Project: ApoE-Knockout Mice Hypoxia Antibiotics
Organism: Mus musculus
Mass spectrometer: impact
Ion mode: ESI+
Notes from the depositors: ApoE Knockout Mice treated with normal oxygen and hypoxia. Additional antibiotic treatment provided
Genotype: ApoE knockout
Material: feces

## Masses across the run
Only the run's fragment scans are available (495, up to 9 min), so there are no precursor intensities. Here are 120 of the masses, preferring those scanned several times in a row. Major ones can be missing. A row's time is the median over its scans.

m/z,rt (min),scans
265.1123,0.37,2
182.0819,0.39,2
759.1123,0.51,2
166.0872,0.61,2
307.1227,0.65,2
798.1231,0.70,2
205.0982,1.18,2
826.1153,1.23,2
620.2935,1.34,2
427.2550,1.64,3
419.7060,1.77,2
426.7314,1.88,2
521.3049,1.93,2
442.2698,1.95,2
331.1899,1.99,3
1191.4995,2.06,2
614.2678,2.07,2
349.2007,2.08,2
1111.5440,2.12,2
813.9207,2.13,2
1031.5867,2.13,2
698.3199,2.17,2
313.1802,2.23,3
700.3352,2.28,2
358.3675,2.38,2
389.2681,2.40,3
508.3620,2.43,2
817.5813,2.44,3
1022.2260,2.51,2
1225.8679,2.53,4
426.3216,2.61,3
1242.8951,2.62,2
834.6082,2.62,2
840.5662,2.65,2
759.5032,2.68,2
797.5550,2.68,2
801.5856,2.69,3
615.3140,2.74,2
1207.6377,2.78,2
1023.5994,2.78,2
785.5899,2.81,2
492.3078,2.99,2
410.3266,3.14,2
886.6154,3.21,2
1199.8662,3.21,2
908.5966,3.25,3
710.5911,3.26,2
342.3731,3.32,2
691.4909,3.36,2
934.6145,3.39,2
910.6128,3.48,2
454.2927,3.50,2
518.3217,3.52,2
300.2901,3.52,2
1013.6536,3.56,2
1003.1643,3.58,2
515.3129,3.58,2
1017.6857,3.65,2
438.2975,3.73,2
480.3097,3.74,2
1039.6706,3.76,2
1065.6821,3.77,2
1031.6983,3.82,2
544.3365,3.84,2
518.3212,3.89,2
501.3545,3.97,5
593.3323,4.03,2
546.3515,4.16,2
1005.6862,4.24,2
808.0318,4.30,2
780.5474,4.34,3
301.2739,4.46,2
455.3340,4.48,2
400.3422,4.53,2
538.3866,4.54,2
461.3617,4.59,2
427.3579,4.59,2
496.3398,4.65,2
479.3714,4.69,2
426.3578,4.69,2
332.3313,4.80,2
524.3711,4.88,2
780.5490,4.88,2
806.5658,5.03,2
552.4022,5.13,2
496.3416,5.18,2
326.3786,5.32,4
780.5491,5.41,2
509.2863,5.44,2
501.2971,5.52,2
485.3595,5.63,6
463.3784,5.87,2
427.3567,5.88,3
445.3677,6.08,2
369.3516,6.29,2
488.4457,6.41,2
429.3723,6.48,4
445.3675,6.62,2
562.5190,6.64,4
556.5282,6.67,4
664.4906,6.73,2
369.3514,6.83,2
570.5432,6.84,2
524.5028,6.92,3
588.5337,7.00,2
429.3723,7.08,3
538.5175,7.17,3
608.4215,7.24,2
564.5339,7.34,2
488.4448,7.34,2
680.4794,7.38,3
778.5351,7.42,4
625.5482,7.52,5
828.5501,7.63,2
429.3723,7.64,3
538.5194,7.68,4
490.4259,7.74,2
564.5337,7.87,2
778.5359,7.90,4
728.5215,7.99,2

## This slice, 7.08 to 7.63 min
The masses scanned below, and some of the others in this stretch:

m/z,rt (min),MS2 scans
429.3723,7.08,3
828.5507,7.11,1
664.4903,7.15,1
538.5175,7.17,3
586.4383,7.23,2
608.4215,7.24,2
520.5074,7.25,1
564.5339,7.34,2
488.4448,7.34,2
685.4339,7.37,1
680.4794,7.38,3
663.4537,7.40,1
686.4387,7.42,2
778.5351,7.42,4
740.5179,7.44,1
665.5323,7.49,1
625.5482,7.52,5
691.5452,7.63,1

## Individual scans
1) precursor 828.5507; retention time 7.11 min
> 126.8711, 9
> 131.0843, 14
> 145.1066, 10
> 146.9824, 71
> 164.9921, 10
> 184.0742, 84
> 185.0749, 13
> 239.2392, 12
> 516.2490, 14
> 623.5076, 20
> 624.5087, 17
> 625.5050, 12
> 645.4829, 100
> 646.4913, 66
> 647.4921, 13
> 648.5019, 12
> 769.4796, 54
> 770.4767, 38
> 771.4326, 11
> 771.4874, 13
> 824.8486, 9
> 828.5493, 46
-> Tentatively the lipid PC 38:6 (C46H80NO8P, [M+Na]+).
Assigned peaks:
- 146.9824: C2H5NaO4P+
- 164.9921: C2H7NaO5P+
- 516.2490: C26H40NNaO6P+
- 624.5087: C35H72NNaO4P+
- 769.4796: C43H71NaO8P+ (C3H9N lost)
- 770.4767: C42H70NNaO8P+ (C4H10 lost)
- 771.4874: C42H71NNaO8P+•
- 828.5493: C46H80NNaO8P+ (precursor)

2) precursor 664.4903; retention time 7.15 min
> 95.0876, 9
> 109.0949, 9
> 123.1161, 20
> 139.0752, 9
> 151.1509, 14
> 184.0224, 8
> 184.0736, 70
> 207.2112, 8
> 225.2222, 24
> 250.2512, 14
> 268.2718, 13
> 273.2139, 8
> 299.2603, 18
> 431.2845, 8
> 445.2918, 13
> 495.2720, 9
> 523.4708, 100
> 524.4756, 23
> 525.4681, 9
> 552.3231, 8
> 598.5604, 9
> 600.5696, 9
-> The ion is C35H71NO8P+. Class: Glycerophospholipids.
Assigned peaks:
- 123.1161: C9H15+
- 139.0752: C8H11O2+
- 184.0736: C5H15NO4P+
- 207.2112: C15H27+
- 225.2222: C15H29O+
- 299.2603: C18H35O3+
- 445.2918: C20H46O8P+
- 523.4708: C33H63O4+

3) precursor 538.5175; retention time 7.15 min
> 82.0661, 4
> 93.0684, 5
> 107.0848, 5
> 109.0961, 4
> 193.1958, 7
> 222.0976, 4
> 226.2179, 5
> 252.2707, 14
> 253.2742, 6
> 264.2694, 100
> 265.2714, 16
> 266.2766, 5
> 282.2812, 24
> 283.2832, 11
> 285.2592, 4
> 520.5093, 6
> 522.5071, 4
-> [M+H]+ of Cer 18:1;O2/16:0, C34H67NO3 (rule-based lipid annotation).
Assigned peaks:
- 82.0661: C5H8N+
- 107.0848: C8H11+
- 193.1958: C14H25+
- 226.2179: C14H28NO+
- 252.2707: C17H34N+
- 264.2694: C18H34N+
- 282.2812: C18H36NO+
- 285.2592: C21H33+
- 520.5093: C34H66NO2+ (H2O lost)

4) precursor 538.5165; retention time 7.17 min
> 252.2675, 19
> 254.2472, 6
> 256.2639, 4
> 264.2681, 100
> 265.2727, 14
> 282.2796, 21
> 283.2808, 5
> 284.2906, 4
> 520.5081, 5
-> Lipid: Cer 18:1;O2/16:0 (C34H67NO3, [M+H]+).
Assigned peaks:
- 252.2675: C17H34N+
- 254.2472: C16H32NO+
- 256.2639: C16H34NO+
- 264.2681: C18H34N+
- 282.2796: C18H36NO+
- 520.5081: C34H66NO2+ (H2O lost)

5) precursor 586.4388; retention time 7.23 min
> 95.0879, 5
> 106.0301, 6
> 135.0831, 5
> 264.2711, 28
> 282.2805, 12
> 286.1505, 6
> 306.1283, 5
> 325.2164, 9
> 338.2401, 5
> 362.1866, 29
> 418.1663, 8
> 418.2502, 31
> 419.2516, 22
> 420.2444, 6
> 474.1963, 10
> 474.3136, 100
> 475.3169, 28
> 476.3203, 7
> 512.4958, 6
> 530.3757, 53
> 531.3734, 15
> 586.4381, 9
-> Ion C36H61NO3P+, likely [M+H]+ of C36H60NO3P; structure open. Class: Benzene and substituted derivatives. A better scan would help confirm this.
Chance of each structure for C36H60NO3P [M+H]+:
- CCCCN(CCCC)P(=O)(Oc1ccc(C(C)(C)C)cc1C(C)(C)C)Oc1ccc(C(C)(C)C)cc1C(C)(C)C (in silico), p=0.09
- CC(C)(C)c1cc(C(C)(C)C)c(OP(N)(=O)Oc2c(C(C)(C)C)cc(C(C)(C)C)cc2C(C)(C)C)c(C(C)(C)C)c1 (in silico), p=0.03
- not listed, p=0.88
Assigned peaks:
- 362.1866: C20H29NO3P+
- 418.2502: C24H37NO3P+
- 474.3136: C28H45NO3P+
- 530.3757: C32H53NO3P+ (C4H8 lost)
- 586.4381: C36H61NO3P+ (precursor)

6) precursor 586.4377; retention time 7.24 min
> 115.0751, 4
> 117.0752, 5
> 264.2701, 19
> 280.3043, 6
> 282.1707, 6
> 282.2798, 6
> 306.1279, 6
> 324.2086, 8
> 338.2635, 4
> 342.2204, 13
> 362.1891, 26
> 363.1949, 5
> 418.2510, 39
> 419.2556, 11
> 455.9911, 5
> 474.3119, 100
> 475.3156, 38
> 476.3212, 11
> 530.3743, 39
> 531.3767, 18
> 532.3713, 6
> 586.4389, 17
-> Ion C36H61NO3P+, likely [M+H]+ of C36H60NO3P; structure open. Class: Benzene and substituted derivatives.
Chance of each structure for C36H60NO3P [M+H]+:
- CCCCN(CCCC)P(=O)(Oc1ccc(C(C)(C)C)cc1C(C)(C)C)Oc1ccc(C(C)(C)C)cc1C(C)(C)C (in silico), p=0.11
- CC(C)(C)c1cc(C(C)(C)C)c(OP(N)(=O)Oc2c(C(C)(C)C)cc(C(C)(C)C)cc2C(C)(C)C)c(C(C)(C)C)c1 (in silico), p=0.03
- not listed, p=0.86
Assigned peaks:
- 264.2701: C18H34N+
- 342.2204: C18H33NO3P+
- 362.1891: C20H29NO3P+
- 418.2510: C24H37NO3P+
- 474.3119: C28H45NO3P+
- 530.3743: C32H53NO3P+ (C4H8 lost)
- 586.4389: C36H61NO3P+ (precursor)

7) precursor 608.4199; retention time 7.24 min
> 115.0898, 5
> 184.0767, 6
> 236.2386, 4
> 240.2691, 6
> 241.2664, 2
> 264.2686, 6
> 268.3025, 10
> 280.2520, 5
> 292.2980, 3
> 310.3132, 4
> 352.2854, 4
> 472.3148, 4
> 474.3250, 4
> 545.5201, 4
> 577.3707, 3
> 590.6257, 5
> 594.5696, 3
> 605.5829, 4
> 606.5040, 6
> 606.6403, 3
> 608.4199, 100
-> Appears at about the same time as scan 5, and the two masses fit one molecule, C36H60NO3P, as [M+H]+ there and [M+Na]+ here. So this ion is probably C36H60NNaO3P+.

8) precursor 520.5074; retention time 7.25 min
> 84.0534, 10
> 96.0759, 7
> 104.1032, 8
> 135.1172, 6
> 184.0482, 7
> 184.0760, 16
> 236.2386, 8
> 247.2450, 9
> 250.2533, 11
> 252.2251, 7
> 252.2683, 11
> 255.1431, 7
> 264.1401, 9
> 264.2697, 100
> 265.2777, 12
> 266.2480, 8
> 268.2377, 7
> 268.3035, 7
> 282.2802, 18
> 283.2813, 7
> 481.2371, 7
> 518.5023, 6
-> ceramide; Cer 18:1;O2/16:0; C34H67NO3; [M+H-H2O]+. Double-bond positions are not determined.
Assigned peaks:
- 135.1172: C10H15+
- 236.2386: C16H30N+
- 250.2533: C17H32N+
- 252.2683: C17H34N+
- 264.2697: C18H34N+
- 266.2480: C17H32NO+
- 282.2802: C18H36NO+

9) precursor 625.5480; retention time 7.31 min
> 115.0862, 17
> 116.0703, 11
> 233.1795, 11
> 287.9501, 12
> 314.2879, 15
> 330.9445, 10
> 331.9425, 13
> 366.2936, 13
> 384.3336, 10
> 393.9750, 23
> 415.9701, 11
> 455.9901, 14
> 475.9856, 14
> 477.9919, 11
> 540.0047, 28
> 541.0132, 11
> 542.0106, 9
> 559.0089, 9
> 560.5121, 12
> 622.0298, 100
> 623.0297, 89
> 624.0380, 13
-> Ion formula probably C37H73N2O5+. A better scan would help confirm this. Some main peaks are unassigned, so the spectrum may be mixed.

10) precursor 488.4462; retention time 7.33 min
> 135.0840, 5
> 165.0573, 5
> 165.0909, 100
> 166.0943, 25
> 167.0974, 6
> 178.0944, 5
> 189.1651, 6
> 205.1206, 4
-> The ion is C32H58NO2+.
Assigned peaks:
- 165.0909: C10H13O2+
- 189.1651: C14H21+

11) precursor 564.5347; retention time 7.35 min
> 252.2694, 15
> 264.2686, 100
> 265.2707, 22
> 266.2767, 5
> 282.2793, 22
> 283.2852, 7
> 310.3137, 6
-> Cer 18:1;O2/18:1, C36H69NO3, [M+H]+; ceramide by its class-specific fragments.
Assigned peaks:
- 252.2694: C17H34N+
- 264.2686: C18H34N+
- 282.2793: C18H36NO+

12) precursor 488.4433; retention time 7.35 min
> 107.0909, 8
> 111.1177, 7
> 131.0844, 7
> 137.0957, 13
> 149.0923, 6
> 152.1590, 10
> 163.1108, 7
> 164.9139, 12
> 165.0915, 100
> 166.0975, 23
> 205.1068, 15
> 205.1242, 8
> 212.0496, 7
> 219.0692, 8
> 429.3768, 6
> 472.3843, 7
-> Ion formula probably C32H58NO2+. A better scan would help confirm this.
Assigned peaks:
- 111.1177: C8H15+
- 137.0957: C9H13O+
- 165.0915: C10H13O2+

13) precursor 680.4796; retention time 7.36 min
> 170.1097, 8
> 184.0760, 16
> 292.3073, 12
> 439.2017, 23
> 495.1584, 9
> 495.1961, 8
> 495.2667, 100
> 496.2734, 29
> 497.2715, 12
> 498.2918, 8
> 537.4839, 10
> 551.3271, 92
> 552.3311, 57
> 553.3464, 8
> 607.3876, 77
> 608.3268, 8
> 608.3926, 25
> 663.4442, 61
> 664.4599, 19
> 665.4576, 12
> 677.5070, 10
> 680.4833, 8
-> [M+NH4]+ of C42H63O4P; best candidate, uncertain: Tris(2,4-di-tert-butylphenyl)phosphate, CC(C)(C)c1ccc(OP(=O)(Oc2ccc(C(C)(C)C)cc2C(C)(C)C)Oc2ccc(C(C)(C)C)cc2C(C)(C)C)c(C(C)(C)C)c1.
Chance of each structure for C42H63O4P [M+NH4]+:
- Tris(2,4-di-tert-butylphenyl)phosphate, CC(C)(C)c1ccc(OP(=O)(Oc2ccc(C(C)(C)C)cc2C(C)(C)C)Oc2ccc(C(C)(C)C)cc2C(C)(C)C)c(C(C)(C)C)c1, p=0.67
- not listed, p=0.33
Assigned peaks:
- 184.0760: C12H10NO+
- 439.2017: C26H32O4P+
- 495.2667: C30H40O4P+
- 496.2734: C30H41O4P+•
- 551.3271: C34H48O4P+
- 553.3464: C34H50O4P+
- 664.4599: C42H65O4P+•
- 665.4576: C41H64NO4P+•
- 680.4833: C42H67NO4P+ (precursor)

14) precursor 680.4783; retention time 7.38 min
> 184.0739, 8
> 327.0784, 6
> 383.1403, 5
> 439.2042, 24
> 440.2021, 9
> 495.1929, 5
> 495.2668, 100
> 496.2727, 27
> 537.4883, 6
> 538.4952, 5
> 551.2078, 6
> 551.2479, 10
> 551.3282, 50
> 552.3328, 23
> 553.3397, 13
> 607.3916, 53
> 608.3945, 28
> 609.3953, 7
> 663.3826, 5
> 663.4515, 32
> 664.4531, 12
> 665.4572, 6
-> [M+NH4]+ of C42H63O4P; best candidate, uncertain: Tris(2,4-di-tert-butylphenyl)phosphate, CC(C)(C)c1ccc(OP(=O)(Oc2ccc(C(C)(C)C)cc2C(C)(C)C)Oc2ccc(C(C)(C)C)cc2C(C)(C)C)c(C(C)(C)C)c1. Class: Organic phosphoric acids and derivatives.
Chance of each structure for C42H63O4P [M+NH4]+:
- Tris(2,4-di-tert-butylphenyl)phosphate, CC(C)(C)c1ccc(OP(=O)(Oc2ccc(C(C)(C)C)cc2C(C)(C)C)Oc2ccc(C(C)(C)C)cc2C(C)(C)C)c(C(C)(C)C)c1, p=0.55
- not listed, p=0.45
Assigned peaks:
- 184.0739: C5H15NO4P+
- 327.0784: C18H16O4P+
- 383.1403: C22H24O4P+
- 439.2042: C26H32O4P+
- 440.2021: C25H31NO4P+
- 495.2668: C30H40O4P+
- 551.3282: C34H48O4P+
- 607.3916: C38H56O4P+ (C4H11N lost)
- 663.4515: C42H64O4P+ (NH3 lost)

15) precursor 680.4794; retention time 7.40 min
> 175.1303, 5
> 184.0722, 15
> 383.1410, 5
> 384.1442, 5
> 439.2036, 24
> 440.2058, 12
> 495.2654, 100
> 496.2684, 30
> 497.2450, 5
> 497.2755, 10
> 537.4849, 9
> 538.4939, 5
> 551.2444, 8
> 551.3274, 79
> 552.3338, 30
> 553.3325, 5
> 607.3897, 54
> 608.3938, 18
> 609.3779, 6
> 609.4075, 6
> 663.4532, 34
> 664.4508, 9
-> Ion formula probably C42H67NO4P+. Class: Organic phosphoric acids and derivatives.
Assigned peaks:
- 383.1410: C22H24O4P+
- 439.2036: C26H32O4P+
- 495.2654: C30H40O4P+
- 551.3274: C34H48O4P+
- 607.3897: C38H56O4P+ (C4H11N lost)
- 609.4075: C38H58O4P+ (C4H9N lost)
- 663.4532: C42H64O4P+ (NH3 lost)
- 664.4508: C41H63NO4P+ (CH4 lost)

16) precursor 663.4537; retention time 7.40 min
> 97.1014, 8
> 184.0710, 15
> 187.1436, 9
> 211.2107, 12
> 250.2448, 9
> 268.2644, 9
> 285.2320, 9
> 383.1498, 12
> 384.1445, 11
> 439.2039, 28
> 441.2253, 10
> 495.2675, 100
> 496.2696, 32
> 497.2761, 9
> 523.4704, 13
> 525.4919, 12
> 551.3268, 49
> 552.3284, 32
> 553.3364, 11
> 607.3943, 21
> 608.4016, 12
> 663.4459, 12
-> Elutes with scan 13, and the two masses fit one molecule, C42H63O4P, as [M+NH4]+ there and [M+H]+ here. [M+H]+ of C42H63O4P; best candidate, uncertain: Tris(2,4-di-tert-butylphenyl)phosphate, CC(C)(C)c1ccc(OP(=O)(Oc2ccc(C(C)(C)C)cc2C(C)(C)C)Oc2ccc(C(C)(C)C)cc2C(C)(C)C)c(C(C)(C)C)c1. Class: Organic phosphoric acids and derivatives.
Chance of each structure for C42H63O4P [M+H]+:
- Tris(2,4-di-tert-butylphenyl)phosphate, CC(C)(C)c1ccc(OP(=O)(Oc2ccc(C(C)(C)C)cc2C(C)(C)C)Oc2ccc(C(C)(C)C)cc2C(C)(C)C)c(C(C)(C)C)c1, p=0.67
- tris(2,6-ditert-butylphenyl) phosphate, CC(C)(C)c1cccc(C(C)(C)C)c1OP(=O)(Oc1c(C(C)(C)C)cccc1C(C)(C)C)Oc1c(C(C)(C)C)cccc1C(C)(C)C, p=0.07
- tris(2,5-ditert-butylphenyl) phosphate, CC(C)(C)c1ccc(C(C)(C)C)c(OP(=O)(Oc2cc(C(C)(C)C)ccc2C(C)(C)C)Oc2cc(C(C)(C)C)ccc2C(C)(C)C)c1, p=0.03
- tris(2,3-ditert-butylphenyl) phosphate, CC(C)(C)c1cccc(OP(=O)(Oc2cccc(C(C)(C)C)c2C(C)(C)C)Oc2cccc(C(C)(C)C)c2C(C)(C)C)c1C(C)(C)C, p=0.03
- not listed, p=0.20
Assigned peaks:
- 97.1014: C7H13+
- 439.2039: C26H32O4P+
- 495.2675: C30H40O4P+
- 551.3268: C34H48O4P+
- 607.3943: C38H56O4P+ (C4H8 lost)
- 608.4016: C38H57O4P+•

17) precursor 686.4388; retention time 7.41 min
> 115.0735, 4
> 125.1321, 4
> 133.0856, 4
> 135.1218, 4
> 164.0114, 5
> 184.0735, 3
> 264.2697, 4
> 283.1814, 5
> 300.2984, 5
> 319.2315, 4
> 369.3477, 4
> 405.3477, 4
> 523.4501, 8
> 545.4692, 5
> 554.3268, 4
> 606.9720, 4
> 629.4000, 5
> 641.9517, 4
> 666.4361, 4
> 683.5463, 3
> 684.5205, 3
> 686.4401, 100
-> Tentatively the lipid PS 30:2 (C36H66NO10P, [M+H-H2O]+).

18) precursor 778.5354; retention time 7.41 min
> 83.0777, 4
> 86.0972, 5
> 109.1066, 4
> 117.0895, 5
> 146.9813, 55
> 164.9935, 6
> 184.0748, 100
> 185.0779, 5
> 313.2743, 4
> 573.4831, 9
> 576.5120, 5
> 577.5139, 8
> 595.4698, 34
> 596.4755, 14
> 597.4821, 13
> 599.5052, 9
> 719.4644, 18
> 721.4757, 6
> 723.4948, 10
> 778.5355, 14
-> [M+H]+ of PC 36:6, C44H76NO8P.
Assigned peaks:
- 86.0972: C5H12N+
- 184.0748: C5H15NO4P+
- 313.2743: C19H37O3+
- 599.5052: C39H67O4+
- 719.4644: C41H68O8P+ (C3H9N lost)
- 723.4948: C41H72O8P+ (C3H5N lost)
- 778.5355: C44H77NO8P+ (precursor)

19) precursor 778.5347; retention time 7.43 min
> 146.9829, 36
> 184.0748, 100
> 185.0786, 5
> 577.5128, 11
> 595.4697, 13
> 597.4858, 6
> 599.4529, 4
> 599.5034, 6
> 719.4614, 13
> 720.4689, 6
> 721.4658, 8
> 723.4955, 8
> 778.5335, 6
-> [M+H]+ of PC 36:6, C44H76NO8P.
Assigned peaks:
- 184.0748: C5H15NO4P+
- 599.5034: C39H67O4+
- 723.4955: C41H72O8P+ (C3H5N lost)
- 778.5335: C44H77NO8P+ (precursor)

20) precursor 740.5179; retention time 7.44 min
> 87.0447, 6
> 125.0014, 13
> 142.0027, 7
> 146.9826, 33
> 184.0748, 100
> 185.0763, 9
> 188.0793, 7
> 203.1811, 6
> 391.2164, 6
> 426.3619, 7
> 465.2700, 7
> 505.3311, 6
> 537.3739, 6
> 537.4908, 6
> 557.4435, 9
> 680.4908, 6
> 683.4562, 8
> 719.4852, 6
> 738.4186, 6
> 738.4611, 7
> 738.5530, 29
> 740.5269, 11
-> Ion formula probably C41H75NO8P+.
Assigned peaks:
- 87.0447: C4H7O2+
- 184.0748: C5H15NO4P+
- 203.1811: C15H23+
- 505.3311: C26H50O7P+
- 537.3739: C31H54O5P+
- 537.4908: C34H65O4+
- 740.5269: C41H75NO8P+ (precursor)

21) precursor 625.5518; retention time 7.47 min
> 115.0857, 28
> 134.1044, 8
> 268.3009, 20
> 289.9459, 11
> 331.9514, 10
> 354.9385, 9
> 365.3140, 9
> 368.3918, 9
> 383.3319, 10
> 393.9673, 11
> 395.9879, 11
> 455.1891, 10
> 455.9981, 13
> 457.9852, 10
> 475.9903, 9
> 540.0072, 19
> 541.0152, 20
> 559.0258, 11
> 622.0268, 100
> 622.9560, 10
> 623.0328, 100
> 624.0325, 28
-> The ion is C37H73N2O5+. Some main peaks are unassigned, so the spectrum may be mixed.

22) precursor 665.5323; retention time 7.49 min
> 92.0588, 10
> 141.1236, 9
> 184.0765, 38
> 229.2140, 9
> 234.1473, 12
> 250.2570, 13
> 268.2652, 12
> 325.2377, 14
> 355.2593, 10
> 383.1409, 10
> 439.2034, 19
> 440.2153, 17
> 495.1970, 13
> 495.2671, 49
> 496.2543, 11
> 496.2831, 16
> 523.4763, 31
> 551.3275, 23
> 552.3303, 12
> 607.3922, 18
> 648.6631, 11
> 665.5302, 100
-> No confident match or formula.

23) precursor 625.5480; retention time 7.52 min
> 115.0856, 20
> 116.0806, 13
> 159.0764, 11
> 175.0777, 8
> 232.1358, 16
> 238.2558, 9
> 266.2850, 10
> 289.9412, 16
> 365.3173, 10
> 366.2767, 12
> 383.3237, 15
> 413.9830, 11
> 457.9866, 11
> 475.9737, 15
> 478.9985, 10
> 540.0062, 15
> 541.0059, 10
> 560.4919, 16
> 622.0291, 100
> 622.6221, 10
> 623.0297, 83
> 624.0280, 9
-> The ion is C37H73N2O5+. A better scan would help confirm this. Some main peaks are unassigned, so the spectrum may be mixed.

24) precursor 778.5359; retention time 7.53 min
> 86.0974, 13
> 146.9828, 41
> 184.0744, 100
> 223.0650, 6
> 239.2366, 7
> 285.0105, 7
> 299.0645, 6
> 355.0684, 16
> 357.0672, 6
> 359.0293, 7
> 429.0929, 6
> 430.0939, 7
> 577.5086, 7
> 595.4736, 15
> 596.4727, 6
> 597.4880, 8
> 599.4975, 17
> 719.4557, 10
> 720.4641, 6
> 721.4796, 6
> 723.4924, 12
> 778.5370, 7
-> Ion C44H77NO8P+, likely [M+H]+ of C44H76NO8P; structure open. Class: Glycerophospholipids.
Assigned peaks:
- 86.0974: C5H12N+
- 184.0744: C5H15NO4P+
- 239.2366: C16H31O+
- 720.4641: C40H67NO8P+ (C4H10 lost)
- 721.4796: C41H70O8P+ (C3H7N lost)
- 778.5370: C44H77NO8P+ (precursor)

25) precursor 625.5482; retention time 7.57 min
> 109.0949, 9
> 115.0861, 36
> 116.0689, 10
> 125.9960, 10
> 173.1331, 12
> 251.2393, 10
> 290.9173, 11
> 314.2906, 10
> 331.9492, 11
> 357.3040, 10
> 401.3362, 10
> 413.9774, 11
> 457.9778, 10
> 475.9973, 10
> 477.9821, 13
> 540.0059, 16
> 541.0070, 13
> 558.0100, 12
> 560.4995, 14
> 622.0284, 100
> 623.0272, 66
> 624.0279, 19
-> The ion is C37H73N2O5+. A better scan would help confirm this. Some main peaks are unassigned, so the spectrum may be mixed.

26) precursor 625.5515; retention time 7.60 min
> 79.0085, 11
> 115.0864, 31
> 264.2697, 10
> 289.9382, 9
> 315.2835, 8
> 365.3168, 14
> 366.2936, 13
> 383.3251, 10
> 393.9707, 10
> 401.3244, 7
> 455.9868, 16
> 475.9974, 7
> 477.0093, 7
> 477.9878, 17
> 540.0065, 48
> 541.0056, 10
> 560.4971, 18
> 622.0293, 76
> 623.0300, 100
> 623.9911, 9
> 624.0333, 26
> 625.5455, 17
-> The ion is C37H73N2O5+. Some main peaks are unassigned, so the spectrum may be mixed.

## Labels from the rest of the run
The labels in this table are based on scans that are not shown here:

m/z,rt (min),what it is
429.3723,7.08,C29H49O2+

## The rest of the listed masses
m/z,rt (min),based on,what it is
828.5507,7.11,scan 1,"tentatively PC 38:6, C46H80NO8P [M+Na]+"
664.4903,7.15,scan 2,C35H71NO8P+
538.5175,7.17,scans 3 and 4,"Cer 18:1;O2/16:0, C34H67NO3 [M+H]+"
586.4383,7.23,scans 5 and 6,probably C36H60NO3P [M+H]+
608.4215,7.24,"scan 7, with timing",probably [M+Na]+ of the molecule that gives 586.4383 (C36H60NO3P)
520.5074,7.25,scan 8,"Cer 18:1;O2/16:0, C34H67NO3 [M+H-H2O]+"
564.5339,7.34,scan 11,"Cer 18:1;O2/18:1, C36H69NO3 [M+H]+"
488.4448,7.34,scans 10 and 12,C32H58NO2+
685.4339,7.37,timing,"probably [M+Na]+ of the molecule that gives 663.4537 (tentatively Tris(2,4-di-tert-butylphenyl)phosphate), usually a lab contaminant"
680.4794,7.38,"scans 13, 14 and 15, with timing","probably [M+NH4]+ of the molecule that gives 663.4537 (tentatively Tris(2,4-di-tert-butylphenyl)phosphate), usually a lab contaminant"
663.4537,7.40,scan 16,"tentatively Tris(2,4-di-tert-butylphenyl)phosphate, C42H63O4P [M+H]+, usually a lab contaminant"
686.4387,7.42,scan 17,"tentatively PS 30:2, C36H66NO10P [M+H-H2O]+"
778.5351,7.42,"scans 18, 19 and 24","PC 36:6, C44H76NO8P [M+H]+"
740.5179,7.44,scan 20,tentatively C41H75NO8P+
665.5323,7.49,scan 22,unknown
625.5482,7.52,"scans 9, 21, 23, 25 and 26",tentatively C37H73N2O5+ (the spectrum may be mixed)
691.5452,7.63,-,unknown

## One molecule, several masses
- At 7.23 min, 2 masses probably come from one molecule, C36H60NO3P: 586.4383 [M+H]+ and 608.4215 [M+Na]+.
- At 7.40 min, 3 masses probably come from one molecule, tentatively Tris(2,4-di-tert-butylphenyl)phosphate (C42H63O4P), usually a lab contaminant: 663.4537 [M+H]+, 685.4339 [M+Na]+ and 680.4794 [M+NH4]+.